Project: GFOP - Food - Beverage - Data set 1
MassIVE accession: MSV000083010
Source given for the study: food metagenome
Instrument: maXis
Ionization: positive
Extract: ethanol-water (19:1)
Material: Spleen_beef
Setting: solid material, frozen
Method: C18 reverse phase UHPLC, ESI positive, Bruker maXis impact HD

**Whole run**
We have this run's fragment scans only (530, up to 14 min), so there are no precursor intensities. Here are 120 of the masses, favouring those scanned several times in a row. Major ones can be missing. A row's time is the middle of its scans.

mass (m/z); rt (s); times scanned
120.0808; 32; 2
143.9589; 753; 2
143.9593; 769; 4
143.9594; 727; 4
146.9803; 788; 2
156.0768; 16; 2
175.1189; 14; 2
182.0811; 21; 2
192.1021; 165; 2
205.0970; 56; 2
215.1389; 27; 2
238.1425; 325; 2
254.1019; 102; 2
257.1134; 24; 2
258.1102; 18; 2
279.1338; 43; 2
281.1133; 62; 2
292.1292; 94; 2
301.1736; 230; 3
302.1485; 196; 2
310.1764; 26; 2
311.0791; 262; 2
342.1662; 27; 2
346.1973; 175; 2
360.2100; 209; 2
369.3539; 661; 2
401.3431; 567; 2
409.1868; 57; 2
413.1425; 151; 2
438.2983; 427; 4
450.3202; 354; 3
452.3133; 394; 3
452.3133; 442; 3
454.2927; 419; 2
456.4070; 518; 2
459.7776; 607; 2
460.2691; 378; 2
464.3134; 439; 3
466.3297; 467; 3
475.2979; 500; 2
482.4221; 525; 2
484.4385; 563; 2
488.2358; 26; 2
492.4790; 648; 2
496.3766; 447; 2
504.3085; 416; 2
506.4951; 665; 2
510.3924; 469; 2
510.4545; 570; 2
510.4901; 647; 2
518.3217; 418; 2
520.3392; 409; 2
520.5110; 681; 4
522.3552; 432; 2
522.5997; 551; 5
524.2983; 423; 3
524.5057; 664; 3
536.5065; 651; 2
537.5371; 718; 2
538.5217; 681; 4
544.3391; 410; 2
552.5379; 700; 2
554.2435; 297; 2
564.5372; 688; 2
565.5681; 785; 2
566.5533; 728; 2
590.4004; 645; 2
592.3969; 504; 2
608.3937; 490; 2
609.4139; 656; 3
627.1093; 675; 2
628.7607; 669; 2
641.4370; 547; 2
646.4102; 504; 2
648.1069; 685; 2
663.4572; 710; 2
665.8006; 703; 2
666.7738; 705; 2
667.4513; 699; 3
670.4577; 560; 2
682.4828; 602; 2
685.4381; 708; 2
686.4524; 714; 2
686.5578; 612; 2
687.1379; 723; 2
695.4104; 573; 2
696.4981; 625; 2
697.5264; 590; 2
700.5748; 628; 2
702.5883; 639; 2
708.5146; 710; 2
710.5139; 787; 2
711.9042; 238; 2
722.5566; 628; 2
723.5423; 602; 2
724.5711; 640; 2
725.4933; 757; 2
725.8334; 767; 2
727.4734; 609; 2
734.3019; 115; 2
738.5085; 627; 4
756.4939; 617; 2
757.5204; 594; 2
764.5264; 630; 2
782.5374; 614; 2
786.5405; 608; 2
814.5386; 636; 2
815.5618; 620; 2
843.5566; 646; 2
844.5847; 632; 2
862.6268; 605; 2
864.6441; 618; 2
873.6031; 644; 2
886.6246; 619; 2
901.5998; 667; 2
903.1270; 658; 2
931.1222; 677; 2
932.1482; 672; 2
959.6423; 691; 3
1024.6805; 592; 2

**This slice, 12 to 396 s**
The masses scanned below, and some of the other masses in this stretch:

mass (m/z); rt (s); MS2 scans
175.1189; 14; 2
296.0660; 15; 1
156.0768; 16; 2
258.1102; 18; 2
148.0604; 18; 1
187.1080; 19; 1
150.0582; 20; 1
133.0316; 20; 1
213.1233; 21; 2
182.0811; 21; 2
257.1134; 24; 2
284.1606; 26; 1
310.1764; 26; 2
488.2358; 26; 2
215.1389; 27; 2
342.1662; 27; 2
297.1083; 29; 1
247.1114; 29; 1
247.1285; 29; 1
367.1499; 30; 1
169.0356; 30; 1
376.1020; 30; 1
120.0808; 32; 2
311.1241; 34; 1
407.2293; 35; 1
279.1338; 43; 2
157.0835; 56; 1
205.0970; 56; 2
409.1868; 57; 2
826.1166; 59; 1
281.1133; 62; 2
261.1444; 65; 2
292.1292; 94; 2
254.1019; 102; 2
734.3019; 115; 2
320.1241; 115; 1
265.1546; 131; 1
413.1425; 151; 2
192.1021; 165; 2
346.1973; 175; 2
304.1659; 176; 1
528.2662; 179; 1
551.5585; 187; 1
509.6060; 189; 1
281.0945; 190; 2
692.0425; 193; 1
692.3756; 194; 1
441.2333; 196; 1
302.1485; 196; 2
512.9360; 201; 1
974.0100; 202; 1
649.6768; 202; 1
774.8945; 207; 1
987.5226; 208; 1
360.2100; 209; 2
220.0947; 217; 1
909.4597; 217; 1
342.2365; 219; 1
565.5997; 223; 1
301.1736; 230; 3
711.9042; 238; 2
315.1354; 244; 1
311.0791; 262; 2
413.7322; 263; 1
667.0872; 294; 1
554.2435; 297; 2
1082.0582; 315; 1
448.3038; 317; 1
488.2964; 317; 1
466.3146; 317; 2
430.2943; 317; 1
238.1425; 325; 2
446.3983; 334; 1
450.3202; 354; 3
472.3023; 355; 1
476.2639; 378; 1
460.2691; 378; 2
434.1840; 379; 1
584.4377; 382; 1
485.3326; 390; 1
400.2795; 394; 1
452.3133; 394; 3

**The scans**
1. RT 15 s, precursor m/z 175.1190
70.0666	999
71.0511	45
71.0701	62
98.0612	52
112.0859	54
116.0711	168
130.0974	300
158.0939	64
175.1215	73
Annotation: [M+H]+ of C6H14N4O2, probably Arginine, NC(N)=NCCCC(N)C(=O)O.

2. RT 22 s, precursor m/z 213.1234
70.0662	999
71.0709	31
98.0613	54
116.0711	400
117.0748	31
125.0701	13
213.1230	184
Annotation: [M+H]+ of C10H16N2O3; probably Pro-Pro, O=C(O)C1CCCN1C(=O)C1CCCN1 or a near isomer. Class: Carboxylic acids and derivatives.
Peak assignments: 70.0662 C4H8N+ | 116.0711 C5H10NO2+ | 213.1230 C10H17N2O3+ (precursor)

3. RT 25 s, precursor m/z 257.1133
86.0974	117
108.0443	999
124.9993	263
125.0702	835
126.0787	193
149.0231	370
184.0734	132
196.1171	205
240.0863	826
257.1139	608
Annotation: Tentatively 1-(beta-Ribofuranosyl)-1,4-dihydronicotinamide, NC(=O)C1=CN(C2OC(CO)C(O)C2O)C=CC1 (C11H16N2O5, [M+H]+).
Peak assignments: 86.0974 C5H12N+ | 108.0443 C6H6NO+ | 125.0702 C6H9N2O+ | 149.0231 C8H5O3+ | 240.0863 C11H14NO5+ | 257.1139 C11H17N2O5+ (precursor)
Ranked candidates for C11H16N2O5 [M+H]+: 1-(beta-Ribofuranosyl)-1,4-dihydronicotinamide, NC(=O)C1=CN(C2OC(CO)C(O)C2O)C=CC1 0.55 | NC(=O)C1=CN(C2(O)COC(CO)C2O)C=CC1 0.03 | not listed 0.42

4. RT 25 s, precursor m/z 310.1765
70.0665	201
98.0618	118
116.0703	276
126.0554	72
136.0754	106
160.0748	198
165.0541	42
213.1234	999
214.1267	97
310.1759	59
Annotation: [M+H]+ of C15H23N3O4; probably Pro-Pro-Pro, O=C(O)C1CCCN1C(=O)C1CCCN1C(=O)C1CCCN1 or a near isomer. Class: Polypeptides.
Peak assignments: 116.0703 C5H10NO2+ | 126.0554 C6H8NO2+ | 136.0754 C8H10NO+ | 160.0748 C10H10NO+ | 165.0541 C9H9O3+ | 213.1234 C10H17N2O3+ | 310.1759 C15H24N3O4+ (precursor)

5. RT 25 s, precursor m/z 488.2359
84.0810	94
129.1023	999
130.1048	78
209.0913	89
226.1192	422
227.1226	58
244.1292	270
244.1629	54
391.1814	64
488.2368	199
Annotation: [M+H]+ of C20H33N5O9; a weak lead is Ac-SDKP, CC(=O)NC(CO)C(=O)NC(CC(=O)O)C(=O)NC(CCCCN)C(=O)N1CCCC1C(=O)O or something close to it. Class: Polypeptides.
Peak assignments: 84.0810 C5H10N+ | 129.1023 C6H13N2O+ | 209.0913 C10H13N2O3+ | 226.1192 C10H16N3O3+ | 244.1292 C10H18N3O4+ | 391.1814 C15H27N4O8+ | 488.2368 C20H34N5O9+ (precursor)

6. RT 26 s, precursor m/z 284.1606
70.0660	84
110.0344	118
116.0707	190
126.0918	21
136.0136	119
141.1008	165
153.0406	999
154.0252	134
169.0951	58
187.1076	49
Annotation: C13H22N3O4+; most likely C13H21N3O4 as [M+H]+. No structure assigned.

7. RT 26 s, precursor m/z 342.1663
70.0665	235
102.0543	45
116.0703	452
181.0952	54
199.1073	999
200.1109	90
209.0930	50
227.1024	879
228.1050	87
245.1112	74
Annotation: [M+H]+ of C15H23N3O6; probably Pro-Glu-Pro, O=C(O)CCC(NC(=O)C1CCCN1)C(=O)N1CCCC1C(=O)O or a near isomer. Class: Polypeptides.
Peak assignments: 102.0543 C4H8NO2+ | 116.0703 C5H10NO2+ | 199.1073 C9H15N2O3+ | 209.0930 C10H13N2O3+ | 227.1024 C10H15N2O4+

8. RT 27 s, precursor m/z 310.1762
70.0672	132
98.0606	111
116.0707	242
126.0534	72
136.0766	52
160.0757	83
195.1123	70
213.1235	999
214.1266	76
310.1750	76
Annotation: [M+H]+ of C15H23N3O4; probably Pro-Pro-Pro, O=C(O)C1CCCN1C(=O)C1CCCN1C(=O)C1CCCN1 or a near isomer. Class: Polypeptides.
Peak assignments: 98.0606 C5H8NO+ | 116.0707 C5H10NO2+ | 136.0766 C8H10NO+ | 160.0757 C10H10NO+ | 195.1123 C10H15N2O2+ | 213.1235 C10H17N2O3+ | 310.1750 C15H24N3O4+ (precursor)

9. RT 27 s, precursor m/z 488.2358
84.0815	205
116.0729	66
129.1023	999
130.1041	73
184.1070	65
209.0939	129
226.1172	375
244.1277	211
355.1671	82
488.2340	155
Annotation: [M+H]+ of C20H33N5O9; a weak lead is Ac-SDKP, CC(=O)NC(CO)C(=O)NC(CC(=O)O)C(=O)NC(CCCCN)C(=O)N1CCCC1C(=O)O or something close to it. Class: Polypeptides.
Peak assignments: 84.0815 C5H10N+ | 129.1023 C6H13N2O+ | 184.1070 C8H14N3O2+ | 209.0939 C13H11N3+• | 226.1172 C10H16N3O3+ | 244.1277 C10H18N3O4+ | 488.2340 C20H34N5O9+ (precursor)

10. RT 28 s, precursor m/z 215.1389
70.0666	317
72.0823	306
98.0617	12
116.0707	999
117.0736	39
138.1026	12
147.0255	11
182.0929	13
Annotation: C10H19N2O3+; most likely C10H18N2O3 as [M+H]+. No structure assigned. Class: Carboxylic acids and derivatives. This scan alone may not settle the call.
Peak assignments: 116.0707 C5H10NO2+

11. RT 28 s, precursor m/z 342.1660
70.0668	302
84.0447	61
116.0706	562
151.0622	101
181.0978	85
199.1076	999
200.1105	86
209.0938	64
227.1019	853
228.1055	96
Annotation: [M+H]+ of C15H23N3O6; probably Pro-Glu-Pro, O=C(O)CCC(NC(=O)C1CCCN1)C(=O)N1CCCC1C(=O)O or a near isomer. Class: Polypeptides.
Peak assignments: 84.0447 C4H6NO+ | 116.0706 C5H10NO2+ | 151.0622 C8H9NO2+• | 181.0978 C9H13N2O2+ | 199.1076 C9H15N2O3+ | 227.1019 C10H15N2O4+

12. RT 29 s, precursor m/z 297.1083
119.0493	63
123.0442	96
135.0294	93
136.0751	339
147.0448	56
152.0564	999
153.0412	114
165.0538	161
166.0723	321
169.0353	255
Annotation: Best ion formula, uncertain: C13H17N2O6+.
Peak assignments: 119.0493 C8H7O+ | 123.0442 C7H7O2+ | 135.0294 C4H7O5+ | 136.0751 C8H10NO+ | 147.0448 C9H7O2+ | 152.0564 C4H10NO5+ | 153.0412 C7H7NO3+• | 165.0538 C9H9O3+
Ranked candidates for C13H16N2O6 [M+H]+: NC(CC(=O)NC(Cc1ccc(O)cc1)C(=O)O)C(=O)O 0.21 | Aspartyltyrosine, NC(CC(=O)O)C(=O)NC(Cc1ccc(O)cc1)C(=O)O 0.16 | not listed 0.63

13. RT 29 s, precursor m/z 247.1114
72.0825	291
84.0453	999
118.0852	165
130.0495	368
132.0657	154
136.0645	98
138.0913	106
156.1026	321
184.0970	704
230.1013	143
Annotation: C10H19N2O3S+; most likely C10H18N2O3S as [M+H]+. No structure assigned. This scan alone may not settle the call.
Peak assignments: 84.0453 C4H6NO+ | 118.0852 C5H12NO2+ | 130.0495 C5H8NO3+ | 132.0657 C5H10NO3+ | 138.0913 C8H12NO+ | 156.1026 C8H14NO2+ | 184.0970 C9H14NO3+

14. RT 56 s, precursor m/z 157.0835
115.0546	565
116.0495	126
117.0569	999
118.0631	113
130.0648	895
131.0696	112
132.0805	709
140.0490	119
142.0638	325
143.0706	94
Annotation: Not annotated.

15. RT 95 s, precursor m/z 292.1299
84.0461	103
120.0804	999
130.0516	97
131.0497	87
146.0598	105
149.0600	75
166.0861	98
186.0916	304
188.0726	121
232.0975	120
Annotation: The ion is C14H18N3O4+. Class: Carboxylic acids and derivatives. This scan alone may not settle the call.
Peak assignments: 120.0804 C8H10N+ | 131.0497 C9H7O+ | 146.0598 C9H8NO+ | 149.0600 C9H9O2+ | 166.0861 C9H12NO2+ | 186.0916 C12H12NO+ | 232.0975 C13H14NO3+

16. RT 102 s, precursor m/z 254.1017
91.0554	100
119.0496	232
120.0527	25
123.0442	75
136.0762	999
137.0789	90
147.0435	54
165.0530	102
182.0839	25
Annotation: Tentatively N-Lactoyl-tyrosine (N-Lac-Tyr), CC(O)C(=O)NC(Cc1ccc(O)cc1)C(=O)O (C12H15NO5, [M+H]+). Class: Carboxylic acids and derivatives.
Peak assignments: 119.0496 C8H7O+ | 123.0442 C7H7O2+ | 136.0762 C8H10NO+ | 147.0435 C9H7O2+
Ranked candidates for C12H15NO5 [M+H]+: N-Lactoyl-tyrosine (N-Lac-Tyr), CC(O)C(=O)NC(Cc1ccc(O)cc1)C(=O)O 0.67 | not listed 0.33

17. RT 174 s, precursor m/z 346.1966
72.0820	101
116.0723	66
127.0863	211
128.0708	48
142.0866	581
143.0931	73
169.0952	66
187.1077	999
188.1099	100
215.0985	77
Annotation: [M+H]+ of C15H27N3O6; a weak lead is Asp-Val-Leu, CC(C)CC(NC(=O)C(NC(=O)C(N)CC(=O)O)C(C)C)C(=O)O or something close to it. Class: Polypeptides.
Peak assignments: 127.0863 C6H11N2O+ | 128.0708 C6H10NO2+ | 142.0866 C7H12NO2+ | 187.1077 C8H15N2O3+
Ranked candidates for C15H27N3O6 [M+H]+: Asp-Val-Leu, CC(C)CC(NC(=O)C(NC(=O)C(N)CC(=O)O)C(C)C)C(=O)O 0.18 | Asp-Val-Ile, CCC(C)C(NC(=O)C(NC(=O)C(N)CC(=O)O)C(C)C)C(=O)O 0.08 | not listed 0.74

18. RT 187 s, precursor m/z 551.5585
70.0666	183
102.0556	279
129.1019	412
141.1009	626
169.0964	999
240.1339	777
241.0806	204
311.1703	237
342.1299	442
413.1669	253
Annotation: Fragments with one fitting formula: 102.0556 C4H8NO2+.

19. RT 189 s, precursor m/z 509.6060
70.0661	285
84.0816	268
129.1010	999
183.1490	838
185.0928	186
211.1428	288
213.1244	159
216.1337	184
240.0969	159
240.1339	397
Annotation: Fragments with one fitting formula: 84.0816 C5H10N+, 70.0661 C4H8N+. Often a marker: 84.0816 (lysine or pipecolate immonium), 70.0661 (proline immonium); isomers are possible.

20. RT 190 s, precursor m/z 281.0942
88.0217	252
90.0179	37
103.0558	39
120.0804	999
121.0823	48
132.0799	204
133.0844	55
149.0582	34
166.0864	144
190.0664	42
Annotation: [M+H]+ of C13H16N2O3S; probably 3-phenyl-2-(1,3-thiazolidine-4-carbonylamino)propanoic acid, O=C(O)C(Cc1ccccc1)NC(=O)C1CSCN1 or a near isomer. Class: Carboxylic acids and derivatives.
Peak assignments: 88.0217 C3H6NS+ | 120.0804 C8H10N+ | 132.0799 C9H10N+ | 166.0864 C9H12NO2+

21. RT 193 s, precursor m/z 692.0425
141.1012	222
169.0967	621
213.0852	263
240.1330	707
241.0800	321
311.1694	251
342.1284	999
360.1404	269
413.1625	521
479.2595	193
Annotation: No annotation.

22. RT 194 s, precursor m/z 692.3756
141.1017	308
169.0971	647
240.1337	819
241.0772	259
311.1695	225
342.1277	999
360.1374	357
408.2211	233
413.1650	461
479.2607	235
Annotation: No annotation.

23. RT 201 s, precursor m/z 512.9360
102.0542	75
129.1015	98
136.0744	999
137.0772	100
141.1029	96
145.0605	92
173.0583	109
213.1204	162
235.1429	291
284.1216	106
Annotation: Fragments with one fitting formula: 145.0605 C5H9N2O3+, 141.1029 C7H13N2O+, 102.0542 C4H8NO2+.

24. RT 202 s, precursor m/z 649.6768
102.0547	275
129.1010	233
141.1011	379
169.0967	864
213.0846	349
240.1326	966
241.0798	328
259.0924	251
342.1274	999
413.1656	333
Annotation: Fragments with one fitting formula: 102.0547 C4H8NO2+.

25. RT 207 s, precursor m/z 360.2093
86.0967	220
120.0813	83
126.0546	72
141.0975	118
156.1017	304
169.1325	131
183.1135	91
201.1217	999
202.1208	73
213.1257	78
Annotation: The ion is C16H30N3O6+.

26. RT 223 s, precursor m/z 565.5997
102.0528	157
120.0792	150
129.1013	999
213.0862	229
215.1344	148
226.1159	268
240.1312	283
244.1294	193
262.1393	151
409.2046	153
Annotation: Not annotated.

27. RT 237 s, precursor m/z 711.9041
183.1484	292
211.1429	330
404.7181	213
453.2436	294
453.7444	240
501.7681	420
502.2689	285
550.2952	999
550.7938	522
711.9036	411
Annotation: No confident match or formula.

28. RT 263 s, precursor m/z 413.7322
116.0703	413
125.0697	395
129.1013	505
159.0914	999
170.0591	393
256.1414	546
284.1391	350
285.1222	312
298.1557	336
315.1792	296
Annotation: Fragments with one fitting formula: 159.0914 C10H11N2+, 116.0703 C5H10NO2+. Often a marker: 159.0914 (tryptophan immonium); isomers are possible.

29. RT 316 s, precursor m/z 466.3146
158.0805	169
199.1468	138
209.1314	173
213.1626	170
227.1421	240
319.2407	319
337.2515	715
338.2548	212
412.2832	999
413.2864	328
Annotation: [M+H]+ of C26H43NO6, probably glycocholic acid, CC(CCC(=O)NCC(=O)O)C1CCC2C3C(O)CC4CC(O)CCC4(C)C3CC(O)C12C. Class: Steroids and steroid derivatives.
Peak assignments: 158.0805 C7H12NO3+ from *C(C)CCC(=O)NCC(=O)O | 199.1468 C15H19+ | 209.1314 C16H17+ | 213.1626 C16H21+ | 227.1421 C16H19O+ | 319.2407 C24H31+ | 337.2515 C24H33O+ | 412.2832 C26H38NO3+
Ranked candidates for C26H43NO6 [M+H]+: glycocholic acid, CC(CCC(=O)NCC(=O)O)C1CCC2C3C(O)CC4CC(O)CCC4(C)C3CC(O)C12C 0.88 | not listed 0.12

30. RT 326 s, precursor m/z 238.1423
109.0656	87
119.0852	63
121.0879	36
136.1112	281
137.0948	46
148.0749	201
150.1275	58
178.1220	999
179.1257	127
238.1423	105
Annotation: C13H20NO3+; most likely C13H19NO3 as [M+H]+. No structure assigned.
Peak assignments: 109.0656 C7H9O+ | 119.0852 C9H11+ | 136.1112 C9H14N+ | 148.0749 C9H10NO+ | 150.1275 C10H16N+ | 178.1220 C11H16NO+ | 238.1423 C13H20NO3+ (precursor)

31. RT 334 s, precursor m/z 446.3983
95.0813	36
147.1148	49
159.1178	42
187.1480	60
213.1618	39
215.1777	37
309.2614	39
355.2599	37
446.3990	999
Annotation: Best ion formula, uncertain: C29H52NO2+.

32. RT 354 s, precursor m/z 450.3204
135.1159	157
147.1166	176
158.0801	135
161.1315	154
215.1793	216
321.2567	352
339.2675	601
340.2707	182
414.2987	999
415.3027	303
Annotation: glycodeoxycholic acid, C26H43NO5, [M+H]+, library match (level 2). SMILES CC(CCC(=O)NCC(=O)O)C1CCC2C3CCC4CC(O)CCC4(C)C3CC(O)C12C. Belongs to Steroids and steroid derivatives.
Peak assignments: 135.1159 C10H15+ | 147.1166 C11H15+ | 158.0801 C7H12NO3+ from *C(C)CCC(=O)NCC(=O)O | 161.1315 C12H17+ | 215.1793 C16H23+ | 321.2567 C24H33+ | 339.2675 C24H35O+ | 414.2987 C26H40NO3+

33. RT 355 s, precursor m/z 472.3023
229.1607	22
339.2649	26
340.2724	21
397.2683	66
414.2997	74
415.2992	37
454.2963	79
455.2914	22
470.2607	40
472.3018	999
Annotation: Elutes with scan 32, and the two masses fit one molecule, C26H43NO5, as [M+H]+ there and [M+Na]+ here. That would make the ion C26H43NNaO5+.

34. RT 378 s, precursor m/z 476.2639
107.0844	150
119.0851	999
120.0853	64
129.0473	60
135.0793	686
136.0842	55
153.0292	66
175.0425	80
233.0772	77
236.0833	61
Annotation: Best ion formula, uncertain: C26H38NO7+.
Peak assignments: 107.0844 C8H11+ | 119.0851 C9H11+ | 135.0793 C9H11O+

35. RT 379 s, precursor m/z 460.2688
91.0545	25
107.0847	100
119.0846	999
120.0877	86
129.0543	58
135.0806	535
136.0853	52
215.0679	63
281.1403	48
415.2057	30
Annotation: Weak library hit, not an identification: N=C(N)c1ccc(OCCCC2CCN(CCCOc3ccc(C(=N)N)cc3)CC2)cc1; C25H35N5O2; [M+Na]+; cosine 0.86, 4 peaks.

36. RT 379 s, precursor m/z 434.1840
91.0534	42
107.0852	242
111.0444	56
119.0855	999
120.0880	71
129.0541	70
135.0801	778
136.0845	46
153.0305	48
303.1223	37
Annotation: Fragments with one fitting formula: 119.0855 C9H11+, 111.0444 C6H7O2+, 107.0852 C8H11+.

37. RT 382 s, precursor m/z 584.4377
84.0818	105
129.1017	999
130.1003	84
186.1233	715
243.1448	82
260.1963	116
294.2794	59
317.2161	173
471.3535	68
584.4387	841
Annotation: C30H58N5O6+; most likely C30H57N5O6 as [M+H]+. No structure assigned.
Peak assignments: 84.0818 C5H10N+ | 129.1017 C6H13N2O+ | 186.1233 C8H16N3O2+ | 243.1448 C10H19N4O3+ | 260.1963 C12H26N3O3+ | 294.2794 C19H36NO+ | 317.2161 C14H29N4O4+ | 471.3535 C24H47N4O5+ | 584.4387 C30H58N5O6+ (precursor)

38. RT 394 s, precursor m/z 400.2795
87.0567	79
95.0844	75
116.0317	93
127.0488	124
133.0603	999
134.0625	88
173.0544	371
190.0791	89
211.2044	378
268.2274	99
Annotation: [M+H]+ of C20H37N3O5; a weak lead is CCCCCCCCCCCCCC(=O)NCC(=O)NC(CC(N)=O)C(=O)O or something close to it. Class: Carboxylic acids and derivatives.
Peak assignments: 95.0844 C7H11+ | 133.0603 C4H9N2O3+ | 173.0544 C6H9N2O4+ | 268.2274 C16H30NO2+

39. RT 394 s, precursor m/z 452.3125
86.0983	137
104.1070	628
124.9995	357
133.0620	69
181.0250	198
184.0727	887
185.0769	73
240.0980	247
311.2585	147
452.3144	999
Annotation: C22H47NO6P+; most likely C22H46NO6P as [M+H]+. No structure assigned. Class: Glycerophospholipids.
Peak assignments: 104.1070 C5H14NO+ | 124.9995 C2H6O4P+ | 181.0250 C5H10O5P+ | 184.0727 C5H15NO4P+ | 240.0980 C8H19NO5P+ | 311.2585 C19H35O3+ | 452.3144 C22H47NO6P+ (precursor)

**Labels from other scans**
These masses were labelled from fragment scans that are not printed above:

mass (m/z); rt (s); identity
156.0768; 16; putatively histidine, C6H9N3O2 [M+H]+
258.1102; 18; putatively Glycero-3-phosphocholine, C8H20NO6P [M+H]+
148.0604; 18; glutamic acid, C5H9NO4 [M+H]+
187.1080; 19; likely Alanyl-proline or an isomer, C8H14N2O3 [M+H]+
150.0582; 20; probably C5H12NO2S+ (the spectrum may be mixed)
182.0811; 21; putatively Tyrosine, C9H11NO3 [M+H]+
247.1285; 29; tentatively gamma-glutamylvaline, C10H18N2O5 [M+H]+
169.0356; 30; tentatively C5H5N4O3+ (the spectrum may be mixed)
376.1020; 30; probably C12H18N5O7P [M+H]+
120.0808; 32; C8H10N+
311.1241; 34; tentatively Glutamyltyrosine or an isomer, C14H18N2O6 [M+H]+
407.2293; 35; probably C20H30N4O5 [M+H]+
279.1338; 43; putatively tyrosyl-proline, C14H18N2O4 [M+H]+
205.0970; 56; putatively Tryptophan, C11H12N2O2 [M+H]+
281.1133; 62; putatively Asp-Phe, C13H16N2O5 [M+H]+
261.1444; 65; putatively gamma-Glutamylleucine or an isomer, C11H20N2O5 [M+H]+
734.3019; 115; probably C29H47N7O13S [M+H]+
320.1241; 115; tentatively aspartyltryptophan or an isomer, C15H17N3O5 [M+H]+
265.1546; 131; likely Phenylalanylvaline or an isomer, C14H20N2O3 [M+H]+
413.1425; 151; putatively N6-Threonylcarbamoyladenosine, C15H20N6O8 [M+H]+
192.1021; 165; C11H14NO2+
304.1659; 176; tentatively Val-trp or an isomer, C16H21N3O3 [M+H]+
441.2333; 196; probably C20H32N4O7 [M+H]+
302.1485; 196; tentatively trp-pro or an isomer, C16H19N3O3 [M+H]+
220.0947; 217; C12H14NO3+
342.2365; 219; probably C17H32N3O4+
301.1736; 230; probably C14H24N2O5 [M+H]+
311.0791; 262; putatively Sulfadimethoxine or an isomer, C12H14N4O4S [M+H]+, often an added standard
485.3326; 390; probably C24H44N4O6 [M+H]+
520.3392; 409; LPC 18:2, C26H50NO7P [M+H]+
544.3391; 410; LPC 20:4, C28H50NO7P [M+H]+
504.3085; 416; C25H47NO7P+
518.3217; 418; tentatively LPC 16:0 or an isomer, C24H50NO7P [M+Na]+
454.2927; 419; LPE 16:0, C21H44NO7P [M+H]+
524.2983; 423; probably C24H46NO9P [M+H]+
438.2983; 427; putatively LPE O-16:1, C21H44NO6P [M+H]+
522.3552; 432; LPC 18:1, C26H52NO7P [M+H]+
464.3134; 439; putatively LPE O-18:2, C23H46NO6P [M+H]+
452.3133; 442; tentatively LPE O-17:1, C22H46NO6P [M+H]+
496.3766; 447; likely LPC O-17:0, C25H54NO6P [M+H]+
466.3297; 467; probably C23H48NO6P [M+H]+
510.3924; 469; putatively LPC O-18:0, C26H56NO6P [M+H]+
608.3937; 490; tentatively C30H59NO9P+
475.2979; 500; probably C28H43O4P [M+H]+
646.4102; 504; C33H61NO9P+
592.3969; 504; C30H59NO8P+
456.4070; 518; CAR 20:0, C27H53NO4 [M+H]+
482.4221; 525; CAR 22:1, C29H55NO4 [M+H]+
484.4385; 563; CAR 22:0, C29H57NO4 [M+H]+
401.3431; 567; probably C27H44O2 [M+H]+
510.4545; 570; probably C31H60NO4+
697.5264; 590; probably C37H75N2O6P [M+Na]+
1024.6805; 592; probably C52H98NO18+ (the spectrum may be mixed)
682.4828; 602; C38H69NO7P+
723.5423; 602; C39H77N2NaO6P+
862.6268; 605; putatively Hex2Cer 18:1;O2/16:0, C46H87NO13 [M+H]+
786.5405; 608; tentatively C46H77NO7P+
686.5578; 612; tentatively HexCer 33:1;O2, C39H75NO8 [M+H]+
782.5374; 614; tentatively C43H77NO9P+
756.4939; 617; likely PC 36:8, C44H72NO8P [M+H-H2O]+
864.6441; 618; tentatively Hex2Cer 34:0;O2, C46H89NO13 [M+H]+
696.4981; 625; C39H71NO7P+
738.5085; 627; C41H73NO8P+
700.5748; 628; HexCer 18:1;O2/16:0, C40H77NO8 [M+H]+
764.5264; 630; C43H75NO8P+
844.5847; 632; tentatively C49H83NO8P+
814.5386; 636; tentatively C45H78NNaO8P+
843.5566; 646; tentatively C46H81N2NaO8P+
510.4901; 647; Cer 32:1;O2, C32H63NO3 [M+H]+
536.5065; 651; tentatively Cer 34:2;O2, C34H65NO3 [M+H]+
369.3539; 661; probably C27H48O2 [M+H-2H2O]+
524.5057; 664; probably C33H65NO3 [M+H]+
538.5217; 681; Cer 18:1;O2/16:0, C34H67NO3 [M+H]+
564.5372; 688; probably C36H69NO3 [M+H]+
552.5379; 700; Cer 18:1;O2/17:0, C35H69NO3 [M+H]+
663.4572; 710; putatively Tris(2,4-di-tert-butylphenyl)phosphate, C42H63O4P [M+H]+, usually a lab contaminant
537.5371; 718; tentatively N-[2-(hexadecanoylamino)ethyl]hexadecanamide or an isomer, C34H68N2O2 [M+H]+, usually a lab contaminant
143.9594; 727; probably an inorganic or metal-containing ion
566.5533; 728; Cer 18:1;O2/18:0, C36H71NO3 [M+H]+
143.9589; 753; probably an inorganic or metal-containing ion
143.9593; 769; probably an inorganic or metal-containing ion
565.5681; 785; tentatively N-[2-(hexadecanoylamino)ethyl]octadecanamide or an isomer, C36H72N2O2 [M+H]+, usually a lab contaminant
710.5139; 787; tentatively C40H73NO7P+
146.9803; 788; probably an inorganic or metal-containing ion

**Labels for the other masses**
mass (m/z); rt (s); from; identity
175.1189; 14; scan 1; likely Arginine, C6H14N4O2 [M+H]+
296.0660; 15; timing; probably [M+K]+ of the molecule that gives 258.1102 (putatively Glycero-3-phosphocholine)
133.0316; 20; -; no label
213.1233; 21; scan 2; likely Pro-Pro or an isomer, C10H16N2O3 [M+H]+
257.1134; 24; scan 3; tentatively 1-(beta-Ribofuranosyl)-1,4-dihydronicotinamide, C11H16N2O5 [M+H]+
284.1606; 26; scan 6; probably C13H21N3O4 [M+H]+
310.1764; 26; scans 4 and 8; likely Pro-Pro-Pro or an isomer, C15H23N3O4 [M+H]+
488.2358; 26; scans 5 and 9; tentatively Ac-SDKP or an isomer, C20H33N5O9 [M+H]+
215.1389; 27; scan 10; probably C10H18N2O3 [M+H]+
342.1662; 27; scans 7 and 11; likely Pro-Glu-Pro or an isomer, C15H23N3O6 [M+H]+
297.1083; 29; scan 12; tentatively C13H17N2O6+
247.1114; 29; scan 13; probably C10H18N2O3S [M+H]+
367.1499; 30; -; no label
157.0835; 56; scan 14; no label
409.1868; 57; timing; probably [2M+H]+ of the molecule that gives 205.0970 (putatively Tryptophan)
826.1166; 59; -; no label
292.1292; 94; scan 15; probably C14H18N3O4+
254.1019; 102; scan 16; tentatively N-Lactoyl-tyrosine (N-Lac-Tyr), C12H15NO5 [M+H]+
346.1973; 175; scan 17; tentatively Asp-Val-Leu or an isomer, C15H27N3O6 [M+H]+
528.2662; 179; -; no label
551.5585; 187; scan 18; no label
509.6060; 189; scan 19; no label
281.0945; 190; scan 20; likely 3-phenyl-2-(1,3-thiazolidine-4-carbonylamino)propanoic acid or an isomer, C13H16N2O3S [M+H]+
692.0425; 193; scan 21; no label
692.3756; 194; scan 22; no label
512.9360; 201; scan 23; no label
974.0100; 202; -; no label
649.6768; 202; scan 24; no label
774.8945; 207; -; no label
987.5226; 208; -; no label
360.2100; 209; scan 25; probably C16H30N3O6+
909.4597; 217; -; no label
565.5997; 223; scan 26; no label
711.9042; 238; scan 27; no label
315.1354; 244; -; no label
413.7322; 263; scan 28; no label
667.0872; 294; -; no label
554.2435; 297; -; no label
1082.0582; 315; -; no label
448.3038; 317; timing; probably [M+H-H2O]+ of the molecule that gives 466.3146 (likely glycocholic acid)
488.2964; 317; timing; probably [M+Na]+ of the molecule that gives 466.3146 (likely glycocholic acid)
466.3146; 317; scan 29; likely glycocholic acid, C26H43NO6 [M+H]+
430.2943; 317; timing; probably [M+H-2H2O]+ of the molecule that gives 466.3146 (likely glycocholic acid)
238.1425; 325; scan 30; probably C13H19NO3 [M+H]+
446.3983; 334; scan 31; tentatively C29H52NO2+
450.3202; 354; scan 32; putatively glycodeoxycholic acid, C26H43NO5 [M+H]+
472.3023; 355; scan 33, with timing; probably [M+Na]+ of the molecule that gives 450.3202 (putatively glycodeoxycholic acid)
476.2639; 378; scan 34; tentatively C26H38NO7+
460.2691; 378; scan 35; no label
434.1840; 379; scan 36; no label
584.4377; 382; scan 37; probably C30H57N5O6 [M+H]+
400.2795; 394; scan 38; tentatively CCCCCCCCCCCCCC(=O)NCC(=O)NC(CC(N)=O)C(=O)O or an isomer, C20H37N3O5 [M+H]+
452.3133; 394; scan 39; probably C22H46NO6P [M+H]+
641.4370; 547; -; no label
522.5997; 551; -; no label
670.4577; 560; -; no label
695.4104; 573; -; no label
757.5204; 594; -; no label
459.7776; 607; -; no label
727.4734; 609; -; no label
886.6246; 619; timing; probably [M+Na]+ of the molecule that gives 864.6441 (tentatively Hex2Cer 34:0;O2)
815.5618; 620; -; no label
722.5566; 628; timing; probably [M+Na]+ of the molecule that gives 700.5748 (HexCer 18:1;O2/16:0)
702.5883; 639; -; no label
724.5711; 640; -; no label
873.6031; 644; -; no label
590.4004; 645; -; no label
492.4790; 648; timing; probably [M+H-H2O]+ of the molecule that gives 510.4901 (Cer 32:1;O2)
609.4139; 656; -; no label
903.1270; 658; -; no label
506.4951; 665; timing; probably [M+H-H2O]+ of the molecule that gives 524.5057 (C33H65NO3)
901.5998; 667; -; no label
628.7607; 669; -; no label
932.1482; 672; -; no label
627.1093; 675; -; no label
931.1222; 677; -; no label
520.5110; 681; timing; probably [M+H-H2O]+ of the molecule that gives 538.5217 (Cer 18:1;O2/16:0)
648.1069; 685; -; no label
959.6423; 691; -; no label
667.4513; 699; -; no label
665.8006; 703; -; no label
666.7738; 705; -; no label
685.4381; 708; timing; probably [M+Na]+ of the molecule that gives 663.4572 (putatively Tris(2,4-di-tert-butylphenyl)phosphate), usually a lab contaminant
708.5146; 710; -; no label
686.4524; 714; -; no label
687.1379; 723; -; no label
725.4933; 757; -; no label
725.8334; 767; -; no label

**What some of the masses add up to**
- At 18 s, 2 masses probably come from one molecule, putatively Glycero-3-phosphocholine (C8H20NO6P): 258.1102 [M+H]+ and 296.0660 [M+K]+.
- At 56 s, 2 masses probably come from one molecule, putatively Tryptophan (C11H12N2O2): 205.0970 [M+H]+ and 409.1868 [2M+H]+.
- At 317 s, 4 masses probably come from one molecule, likely glycocholic acid (C26H43NO6): 466.3146 [M+H]+, 488.2964 [M+Na]+, 448.3038 [M+H-H2O]+ and 430.2943 [M+H-2H2O]+.
- At 354 s, 2 masses probably come from one molecule, putatively glycodeoxycholic acid (C26H43NO5): 450.3202 [M+H]+ and 472.3023 [M+Na]+.
- At 618 s, 2 masses probably come from one molecule, tentatively Hex2Cer 34:0;O2 (C46H89NO13): 864.6441 [M+H]+ and 886.6246 [M+Na]+.
- At 628 s, 2 masses probably come from one molecule, HexCer 18:1;O2/16:0 (C40H77NO8): 700.5748 [M+H]+ and 722.5566 [M+Na]+.
- At 647 s, 2 masses probably come from one molecule, Cer 32:1;O2 (C32H63NO3): 510.4901 [M+H]+ and 492.4790 [M+H-H2O]+.
- At 664 s, 2 masses probably come from one molecule, C33H65NO3: 524.5057 [M+H]+ and 506.4951 [M+H-H2O]+.
- At 681 s, 2 masses probably come from one molecule, Cer 18:1;O2/16:0 (C34H67NO3): 538.5217 [M+H]+ and 520.5110 [M+H-H2O]+.
- At 710 s, 2 masses probably come from one molecule, putatively Tris(2,4-di-tert-butylphenyl)phosphate (C42H63O4P), usually a lab contaminant: 663.4572 [M+H]+ and 685.4381 [M+Na]+.